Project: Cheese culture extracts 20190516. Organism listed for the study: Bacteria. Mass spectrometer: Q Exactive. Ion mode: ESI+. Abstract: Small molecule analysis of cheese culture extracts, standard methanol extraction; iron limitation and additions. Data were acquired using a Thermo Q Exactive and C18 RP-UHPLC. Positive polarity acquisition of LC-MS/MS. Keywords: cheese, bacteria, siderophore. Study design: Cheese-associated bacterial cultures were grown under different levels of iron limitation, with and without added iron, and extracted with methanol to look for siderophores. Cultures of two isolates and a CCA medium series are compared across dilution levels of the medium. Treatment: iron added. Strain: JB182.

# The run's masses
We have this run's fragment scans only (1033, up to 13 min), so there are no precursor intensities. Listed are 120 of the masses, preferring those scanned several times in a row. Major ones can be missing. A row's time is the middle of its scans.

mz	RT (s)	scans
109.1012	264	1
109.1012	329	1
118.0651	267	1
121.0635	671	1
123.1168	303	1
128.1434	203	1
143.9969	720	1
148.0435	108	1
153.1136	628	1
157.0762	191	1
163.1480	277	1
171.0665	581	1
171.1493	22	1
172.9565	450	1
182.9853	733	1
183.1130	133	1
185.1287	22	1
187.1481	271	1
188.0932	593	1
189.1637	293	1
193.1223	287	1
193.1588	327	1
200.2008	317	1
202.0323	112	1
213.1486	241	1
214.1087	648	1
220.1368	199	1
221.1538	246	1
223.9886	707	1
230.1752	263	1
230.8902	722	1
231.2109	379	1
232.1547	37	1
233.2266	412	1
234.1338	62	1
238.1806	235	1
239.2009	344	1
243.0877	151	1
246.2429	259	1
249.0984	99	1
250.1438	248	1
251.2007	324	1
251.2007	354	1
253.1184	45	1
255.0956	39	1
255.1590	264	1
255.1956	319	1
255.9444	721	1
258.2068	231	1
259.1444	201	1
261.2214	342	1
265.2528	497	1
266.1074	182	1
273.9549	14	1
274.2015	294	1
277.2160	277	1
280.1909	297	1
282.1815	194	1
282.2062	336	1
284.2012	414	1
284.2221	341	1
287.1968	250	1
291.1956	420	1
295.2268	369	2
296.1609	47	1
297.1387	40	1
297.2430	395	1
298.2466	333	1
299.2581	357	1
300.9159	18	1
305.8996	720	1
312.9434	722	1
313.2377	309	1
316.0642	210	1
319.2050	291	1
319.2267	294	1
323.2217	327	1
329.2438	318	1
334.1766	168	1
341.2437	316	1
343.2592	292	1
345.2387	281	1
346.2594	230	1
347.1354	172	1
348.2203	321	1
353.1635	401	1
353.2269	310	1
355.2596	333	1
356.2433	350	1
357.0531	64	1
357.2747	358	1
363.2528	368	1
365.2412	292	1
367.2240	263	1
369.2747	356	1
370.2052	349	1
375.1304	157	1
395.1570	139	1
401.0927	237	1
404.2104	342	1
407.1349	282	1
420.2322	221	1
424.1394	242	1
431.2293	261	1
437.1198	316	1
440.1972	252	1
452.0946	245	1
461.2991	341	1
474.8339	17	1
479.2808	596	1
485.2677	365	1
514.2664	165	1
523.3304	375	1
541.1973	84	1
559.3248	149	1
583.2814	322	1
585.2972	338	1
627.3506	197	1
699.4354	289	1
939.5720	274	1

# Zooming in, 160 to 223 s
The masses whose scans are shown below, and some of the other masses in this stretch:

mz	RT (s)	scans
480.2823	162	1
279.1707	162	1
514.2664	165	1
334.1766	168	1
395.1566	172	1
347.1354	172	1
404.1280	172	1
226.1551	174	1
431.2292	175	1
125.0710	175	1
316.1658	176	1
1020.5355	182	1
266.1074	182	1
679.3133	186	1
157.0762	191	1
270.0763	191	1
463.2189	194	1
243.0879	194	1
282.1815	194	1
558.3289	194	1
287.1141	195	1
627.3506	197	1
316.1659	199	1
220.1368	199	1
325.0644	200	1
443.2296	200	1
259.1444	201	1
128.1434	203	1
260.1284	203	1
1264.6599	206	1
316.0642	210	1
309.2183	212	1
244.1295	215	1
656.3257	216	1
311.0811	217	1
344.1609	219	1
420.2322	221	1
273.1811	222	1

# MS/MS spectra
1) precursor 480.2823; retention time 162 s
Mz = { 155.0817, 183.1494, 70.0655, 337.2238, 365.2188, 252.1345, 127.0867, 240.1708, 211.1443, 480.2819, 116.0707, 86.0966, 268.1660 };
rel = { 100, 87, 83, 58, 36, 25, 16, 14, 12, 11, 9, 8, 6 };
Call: Likely formula C23H37N5O6 ([M+H]+, ion C23H38N5O6+).
Fragment ions: 480.2819 C23H38N5O6+ precursor; 365.2188 C18H29N4O4+ (C5H9NO2 lost); 337.2238 C17H29N4O3+ (C6H9NO3 lost); 268.1660 C13H22N3O3+; 252.1345 C12H18N3O3+; 240.1708 C12H22N3O2+; 211.1443 C11H19N2O2+; 183.1494 C10H19N2O+; 155.0817 C7H11N2O2+; 127.0867 C6H11N2O+; 116.0707 C5H10NO2+; 86.0966 C5H12N+; 70.0655 C4H8N+
Possible structures for C23H37N5O6 [M+H]+ (probability): CCC(C)C(NC(=O)C1CCCN1C(=O)CNC(=O)C1CCCN1)C(=O)N1CCCC1C(=O)O, p=51%; CC(C)CC(NC(=O)C1CCCN1C(=O)CNC(=O)C1CCCN1)C(=O)N1CCCC1C(=O)O (in silico), p=3%; something else, p=46%

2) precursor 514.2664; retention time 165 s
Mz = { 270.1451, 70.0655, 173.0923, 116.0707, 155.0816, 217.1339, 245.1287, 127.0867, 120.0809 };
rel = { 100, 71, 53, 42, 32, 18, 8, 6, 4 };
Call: The ion is C26H36N5O6+. Class: Polypeptides.
Fragment ions: 270.1451 C12H20N3O4+; 245.1287 C14H17N2O2+; 217.1339 C13H17N2O+; 173.0923 C7H13N2O3+; 155.0816 C7H11N2O2+; 127.0867 C6H11N2O+; 120.0809 C8H10N+; 116.0707 C5H10NO2+; 70.0655 C4H8N+

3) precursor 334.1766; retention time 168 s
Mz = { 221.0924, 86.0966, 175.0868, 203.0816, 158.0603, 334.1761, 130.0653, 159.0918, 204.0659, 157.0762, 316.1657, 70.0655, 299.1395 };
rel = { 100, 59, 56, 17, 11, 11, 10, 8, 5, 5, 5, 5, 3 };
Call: Likely formula C17H23N3O4 ([M+H]+, ion C17H24N3O4+). Class: Carboxylic acids and derivatives.
Fragment ions: 334.1761 C17H24N3O4+ precursor; 316.1657 C17H22N3O3+ (H2O lost); 221.0924 C11H13N2O3+ (C6H11NO lost); 204.0659 C11H10NO3+ (C6H14N2O lost); 203.0816 C11H11N2O2+ (C6H13NO2 lost); 175.0868 C10H11N2O+ (C7H13NO3 lost); 159.0918 C10H11N2+ (C7H13NO4 lost); 158.0603 C10H8NO+ (C7H16N2O3 lost); 157.0762 C10H9N2+ (C7H15NO4 lost); 130.0653 C9H8N+; 86.0966 C5H12N+; 70.0655 C4H8N+
Possible structures for C17H23N3O4 [M+H]+ (probability): CC(C)CC(N)C(=O)NC(CC1C(=O)Nc2ccccc21)C(=O)O (in silico), p=11%; something else, p=89%

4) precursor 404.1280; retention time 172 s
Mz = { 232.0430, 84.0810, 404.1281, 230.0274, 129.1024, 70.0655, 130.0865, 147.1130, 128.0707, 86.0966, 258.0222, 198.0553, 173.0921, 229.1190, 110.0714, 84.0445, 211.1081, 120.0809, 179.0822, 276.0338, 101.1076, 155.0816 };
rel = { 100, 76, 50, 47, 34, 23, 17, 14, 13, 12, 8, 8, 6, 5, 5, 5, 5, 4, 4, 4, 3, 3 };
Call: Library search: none. Formula candidates: C19H22N3O5S+, score 0.86. Top candidate: [M+H]+ of C19H21N3O5S. Assuming C19H22N3O5S+: peaks explained: 258.0222 C13H8NO3S+, 232.0430 C12H10NO2S+, 230.0274 C12H8NO2S+, 229.1190 C10H17N2O4+, 211.1081 C10H15N2O3+, 173.0921 C7H13N2O3+, 147.1130 C6H15N2O2+, 130.0865 C6H12NO2+, 129.1024 C6H13N2O+, 128.0707 C6H10NO2+, 120.0809 C8H10N+, 110.0714 C5H8N3+, 86.0966 C5H12N+, 84.0810 C5H10N+, 84.0445 C4H6NO+, 70.0655 C4H8N+.

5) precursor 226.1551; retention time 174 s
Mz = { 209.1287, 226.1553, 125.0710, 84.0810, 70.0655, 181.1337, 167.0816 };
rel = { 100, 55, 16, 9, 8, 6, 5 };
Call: The ion is C11H20N3O2+.
Fragment ions: 226.1553 C11H20N3O2+ precursor; 209.1287 C11H17N2O2+ (NH3 lost); 181.1337 C10H17N2O+ (CH3NO lost); 167.0816 C8H11N2O2+ (C3H9N lost); 125.0710 C6H9N2O+ (C5H11NO lost); 84.0810 C5H10N+ (C6H10N2O2 lost); 70.0655 C4H8N+ (C7H12N2O2 lost)

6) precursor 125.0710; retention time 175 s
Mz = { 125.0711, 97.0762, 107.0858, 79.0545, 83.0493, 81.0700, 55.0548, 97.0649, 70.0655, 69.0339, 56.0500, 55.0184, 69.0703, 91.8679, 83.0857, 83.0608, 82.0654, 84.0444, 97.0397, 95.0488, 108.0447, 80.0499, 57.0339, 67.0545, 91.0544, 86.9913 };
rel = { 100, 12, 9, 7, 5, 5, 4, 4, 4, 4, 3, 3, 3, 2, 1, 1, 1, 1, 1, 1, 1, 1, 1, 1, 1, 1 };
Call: The ion is C6H9N2O+. Possibly formed in the source.
Fragment ions: 125.0711 C6H9N2O+ precursor; 108.0447 C6H6NO+ (NH3 lost); 97.0762 C5H9N2+ (CO lost); 97.0397 C4H5N2O+ (C2H4 lost); 84.0444 C4H6NO+ (C2H3N lost); 83.0608 C4H7N2+ (C2H2O lost); 83.0493 C5H7O+ (CH2N2 lost); 82.0654 C5H8N+ (HNCO lost); 80.0499 C5H6N+ (CH3NO lost); 70.0655 C4H8N+ (C2HNO lost); 69.0703 C5H9+ (CN2O lost); 69.0339 C4H5O+ (C2H4N2 lost); 67.0545 C5H7+ (CH2N2O lost); 57.0339 C3H5O+ (C3H4N2 lost); 56.0500 C3H6N+ (C3H3NO lost); 55.0548 C4H7+ (C2H2N2O lost); 55.0184 C3H3O+ (C3H6N2 lost)

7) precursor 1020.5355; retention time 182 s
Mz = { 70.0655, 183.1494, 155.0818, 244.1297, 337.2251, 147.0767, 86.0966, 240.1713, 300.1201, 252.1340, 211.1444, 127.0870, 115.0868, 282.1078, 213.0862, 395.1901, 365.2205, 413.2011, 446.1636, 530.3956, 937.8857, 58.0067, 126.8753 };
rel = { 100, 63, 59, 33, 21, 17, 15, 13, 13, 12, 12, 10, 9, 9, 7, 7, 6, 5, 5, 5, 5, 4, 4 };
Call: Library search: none. No formula scored well. Fragments with one fitting formula: 155.0818 C7H11N2O2+, 147.0767 C5H11N2O3+, 127.0870 C6H11N2O+, 115.0868 C5H11N2O+, 86.0966 C5H12N+, 70.0655 C4H8N+. Commonly read as 70.0655 (proline immonium), though other structures fit.

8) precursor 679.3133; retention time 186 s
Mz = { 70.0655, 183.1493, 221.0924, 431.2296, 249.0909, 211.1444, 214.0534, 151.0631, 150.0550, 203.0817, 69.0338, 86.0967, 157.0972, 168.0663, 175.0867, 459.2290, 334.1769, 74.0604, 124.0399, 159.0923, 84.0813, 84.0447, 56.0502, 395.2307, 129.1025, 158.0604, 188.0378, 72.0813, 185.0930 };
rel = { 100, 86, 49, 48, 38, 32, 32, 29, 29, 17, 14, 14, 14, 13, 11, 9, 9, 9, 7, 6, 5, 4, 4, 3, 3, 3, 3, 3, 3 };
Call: Likely formula C31H46N6O9S ([M+H]+, ion C31H47N6O9S+).
Fragment ions: 334.1769 C17H24N3O4+; 221.0924 C11H13N2O3+; 214.0534 C9H12NO3S+; 211.1444 C11H19N2O2+; 203.0817 C11H11N2O2+; 183.1493 C10H19N2O+; 175.0867 C10H11N2O+; 168.0663 C8H10NO3+; 159.0923 C10H11N2+; 157.0972 C7H13N2O2+; 151.0631 C8H9NO2+•; 150.0550 C8H8NO2+; 124.0399 C6H6NO2+; 86.0967 C5H12N+; 84.0813 C5H10N+; 74.0604 C3H8NO+; 70.0655 C4H8N+; 69.0338 C4H5O+

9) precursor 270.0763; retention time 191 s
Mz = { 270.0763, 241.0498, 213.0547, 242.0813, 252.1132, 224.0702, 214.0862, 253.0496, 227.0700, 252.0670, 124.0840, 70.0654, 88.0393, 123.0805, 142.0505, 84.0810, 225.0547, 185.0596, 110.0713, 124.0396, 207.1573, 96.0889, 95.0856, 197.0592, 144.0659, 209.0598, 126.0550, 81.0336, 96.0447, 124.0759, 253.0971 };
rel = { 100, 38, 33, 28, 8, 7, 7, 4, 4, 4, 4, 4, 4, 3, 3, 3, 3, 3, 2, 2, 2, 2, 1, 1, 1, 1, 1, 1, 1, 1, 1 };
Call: The ion is C15H12NO4+.
Fragment ions: 270.0763 C15H12NO4+ precursor; 253.0496 C15H9O4+ (NH3 lost); 242.0813 C14H12NO3+ (CO lost); 241.0498 C14H9O4+ (CH3N lost); 227.0700 C14H11O3+ (HNCO lost); 225.0547 C14H9O3+ (CH3NO lost); 224.0702 C14H10NO2+ (CH2O2 lost); 214.0862 C13H12NO2+ (C2O2 lost); 213.0547 C13H9O3+ (C2H3NO lost); 185.0596 C12H9O2+ (C3H3NO2 lost); 124.0396 C6H6NO2+ (C9H6O2 lost); 88.0393 C3H6NO2+ (C12H6O2 lost)

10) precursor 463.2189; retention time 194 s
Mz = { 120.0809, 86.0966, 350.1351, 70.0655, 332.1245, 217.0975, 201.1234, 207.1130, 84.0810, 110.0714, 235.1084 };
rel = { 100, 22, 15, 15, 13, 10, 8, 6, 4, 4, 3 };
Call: Likely formula C22H30N4O7 ([M+H]+, ion C22H31N4O7+).
Fragment ions: 350.1351 C16H20N3O6+ (C6H11NO lost); 332.1245 C16H18N3O5+ (C6H13NO2 lost); 217.0975 C12H13N2O2+; 207.1130 C11H15N2O2+; 201.1234 C9H17N2O3+; 120.0809 C8H10N+; 86.0966 C5H12N+; 70.0655 C4H8N+
Possible structures for C22H30N4O7 [M+H]+ (probability): CCC(C)C1NC(=O)C(CC(=O)O)NC(=O)C(CO)NC(=O)C(Cc2ccccc2)NC1=O (in silico), p=11%; CCC(C)C1NC(=O)C(Cc2ccccc2)NC(=O)C(CO)NC(=O)C(CC(=O)O)NC1=O (in silico), p=9%; something else, p=80%

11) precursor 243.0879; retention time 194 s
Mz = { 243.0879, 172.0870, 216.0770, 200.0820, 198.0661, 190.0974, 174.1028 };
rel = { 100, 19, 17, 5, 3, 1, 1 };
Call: Level 2: lumichrome | C12H10N4O2 | [M+H]+ | Cc1cc2nc3nc(O)nc(O)c3nc2cc1C.
Fragment ions: 243.0879 C12H11N4O2+ precursor; 216.0770 C11H10N3O2+ (HCN lost); 200.0820 C11H10N3O+ (HNCO lost); 198.0661 C11H8N3O+ (CH3NO lost); 172.0870 C10H10N3+ (C2HNO2 lost)

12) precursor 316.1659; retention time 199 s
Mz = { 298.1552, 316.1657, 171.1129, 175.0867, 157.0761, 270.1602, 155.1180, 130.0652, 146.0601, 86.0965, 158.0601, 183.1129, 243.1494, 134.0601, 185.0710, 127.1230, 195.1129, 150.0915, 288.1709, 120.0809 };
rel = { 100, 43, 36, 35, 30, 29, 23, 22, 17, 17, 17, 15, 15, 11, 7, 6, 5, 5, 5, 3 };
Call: C17H21N3O3, [M+H]+, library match (level 2). SMILES CC(C)CC1NC(=O)C2CC3(O)c4ccccc4NC3N2C1=O Regioisomers cannot be ruled out by MS2.
Fragment ions: 316.1657 C17H22N3O3+ precursor; 298.1552 C17H20N3O2+ (H2O lost); 288.1709 C16H22N3O2+ (CO lost); 270.1602 C16H20N3O+ (CH2O2 lost); 243.1494 C15H19N2O+ (C2H3NO2 lost); 195.1129 C10H15N2O2+ (C7H7NO lost); 185.0710 C11H9N2O+ (C6H13NO2 lost); 183.1129 C9H15N2O2+ (C8H7NO lost); 175.0867 C10H11N2O+ (C7H11NO2 lost); 171.1129 C8H15N2O2+ (C9H7NO lost); 158.0601 C10H8NO+ (C7H14N2O2 lost); 157.0761 C10H9N2+ (C7H13NO3 lost); 155.1180 C8H15N2O+ (C9H7NO2 lost); 150.0915 C9H12NO+ (C8H10N2O2 lost); 146.0601 C9H8NO+ (C8H14N2O2 lost); 134.0601 C8H8NO+ (C9H14N2O2 lost); 130.0652 C9H8N+ (C8H14N2O3 lost); 127.1230 C7H15N2+ (C10H7NO3 lost); 120.0809 C8H10N+ (C9H12N2O3 lost); 86.0965 C5H12N+

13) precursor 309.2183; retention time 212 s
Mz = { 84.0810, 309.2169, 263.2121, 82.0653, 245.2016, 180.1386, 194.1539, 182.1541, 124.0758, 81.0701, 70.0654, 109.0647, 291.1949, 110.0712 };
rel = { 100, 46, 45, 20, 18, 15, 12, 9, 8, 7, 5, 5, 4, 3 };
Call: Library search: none. Formula candidates: C17H29N2O3+, score 0.77. Top candidate: [M+H]+ of C17H28N2O3. Assuming C17H29N2O3+: assigned ions: 263.2121 C16H27N2O+, 245.2016 C16H25N2+, 194.1539 C12H20NO+, 182.1541 C11H20NO+, 180.1386 C11H18NO+, 124.0758 C7H10NO+, 109.0647 C7H9O+, 84.0810 C5H10N+, 82.0653 C5H8N+, 81.0701 C6H9+, 70.0654 C4H8N+. Losses from the precursor: CH2O2 to 263.2121, CH2O2 + H2O to 245.2016.

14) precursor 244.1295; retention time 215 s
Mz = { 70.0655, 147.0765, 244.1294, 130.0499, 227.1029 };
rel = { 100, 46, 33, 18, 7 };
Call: The ion is C10H18N3O4+.
Fragment ions: 244.1294 C10H18N3O4+ precursor; 227.1029 C10H15N2O4+ (NH3 lost); 147.0765 C5H11N2O3+ (C5H7NO lost); 130.0499 C5H8NO3+ (C5H10N2O lost); 70.0655 C4H8N+ (C6H10N2O4 lost)

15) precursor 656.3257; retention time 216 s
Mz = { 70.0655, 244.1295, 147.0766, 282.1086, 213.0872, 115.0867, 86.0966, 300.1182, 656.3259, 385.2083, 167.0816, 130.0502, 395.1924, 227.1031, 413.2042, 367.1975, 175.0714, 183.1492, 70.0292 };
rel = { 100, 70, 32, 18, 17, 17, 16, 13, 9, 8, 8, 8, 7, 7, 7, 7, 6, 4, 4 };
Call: Likely formula C28H45N7O11 ([M+H]+, ion C28H46N7O11+). Class: Polypeptides.
Fragment ions: 656.3259 C28H46N7O11+ precursor; 413.2042 C18H29N4O7+; 300.1182 C10H16N6O5+•; 282.1086 C12H16N3O5+; 244.1295 C10H18N3O4+; 227.1031 C10H15N2O4+; 213.0872 C9H13N2O4+; 183.1492 C10H19N2O+; 175.0714 C6H11N2O4+; 167.0816 C8H11N2O2+; 147.0766 C5H11N2O3+; 130.0502 C5H8NO3+; 115.0867 C5H11N2O+; 86.0966 C5H12N+; 70.0655 C4H8N+

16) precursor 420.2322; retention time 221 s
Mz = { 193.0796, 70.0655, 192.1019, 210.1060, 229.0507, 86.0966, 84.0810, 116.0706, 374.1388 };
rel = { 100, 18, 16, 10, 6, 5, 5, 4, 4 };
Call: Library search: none. Formula candidates: C22H34N3O3S+, score 0.37. Fragments with one fitting formula: 86.0966 C5H12N+, 70.0655 C4H8N+. Commonly read as 70.0655 (proline immonium), though other structures fit.

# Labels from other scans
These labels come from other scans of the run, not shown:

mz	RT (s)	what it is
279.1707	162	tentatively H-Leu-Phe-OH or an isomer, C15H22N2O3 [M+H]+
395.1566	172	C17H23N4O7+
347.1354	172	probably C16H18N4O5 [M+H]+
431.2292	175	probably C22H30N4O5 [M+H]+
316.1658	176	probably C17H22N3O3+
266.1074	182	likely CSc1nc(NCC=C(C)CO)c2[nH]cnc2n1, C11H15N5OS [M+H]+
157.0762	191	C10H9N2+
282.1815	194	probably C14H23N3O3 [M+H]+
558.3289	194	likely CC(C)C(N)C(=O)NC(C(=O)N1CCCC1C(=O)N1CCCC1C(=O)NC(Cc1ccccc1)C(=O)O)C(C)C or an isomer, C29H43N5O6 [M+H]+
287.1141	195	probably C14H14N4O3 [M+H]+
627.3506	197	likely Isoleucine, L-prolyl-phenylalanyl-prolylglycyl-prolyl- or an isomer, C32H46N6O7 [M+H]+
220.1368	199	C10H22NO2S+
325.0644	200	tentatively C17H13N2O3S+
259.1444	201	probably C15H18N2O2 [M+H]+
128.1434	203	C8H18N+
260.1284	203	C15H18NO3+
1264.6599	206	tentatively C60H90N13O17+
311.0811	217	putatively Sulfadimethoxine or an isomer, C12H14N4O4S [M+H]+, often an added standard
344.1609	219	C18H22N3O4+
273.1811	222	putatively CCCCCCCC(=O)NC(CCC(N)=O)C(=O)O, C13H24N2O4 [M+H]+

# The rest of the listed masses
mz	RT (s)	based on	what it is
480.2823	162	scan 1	probably C23H37N5O6 [M+H]+
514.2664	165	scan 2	C26H36N5O6+
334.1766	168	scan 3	probably C17H23N3O4 [M+H]+
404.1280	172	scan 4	unknown
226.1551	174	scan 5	C11H20N3O2+
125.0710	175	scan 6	C6H9N2O+
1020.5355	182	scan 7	unknown
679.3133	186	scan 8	probably C31H46N6O9S [M+H]+
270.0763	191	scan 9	C15H12NO4+
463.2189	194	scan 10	probably C22H30N4O7 [M+H]+
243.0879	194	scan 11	putatively lumichrome, C12H10N4O2 [M+H]+
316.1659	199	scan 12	putatively CC(C)CC1NC(=O)C2CC3(O)c4ccccc4NC3N2C1=O or an isomer, C17H21N3O3 [M+H]+
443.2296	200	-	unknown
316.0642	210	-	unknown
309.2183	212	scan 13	unknown
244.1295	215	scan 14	C10H18N3O4+
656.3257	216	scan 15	probably C28H45N7O11 [M+H]+
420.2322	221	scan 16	unknown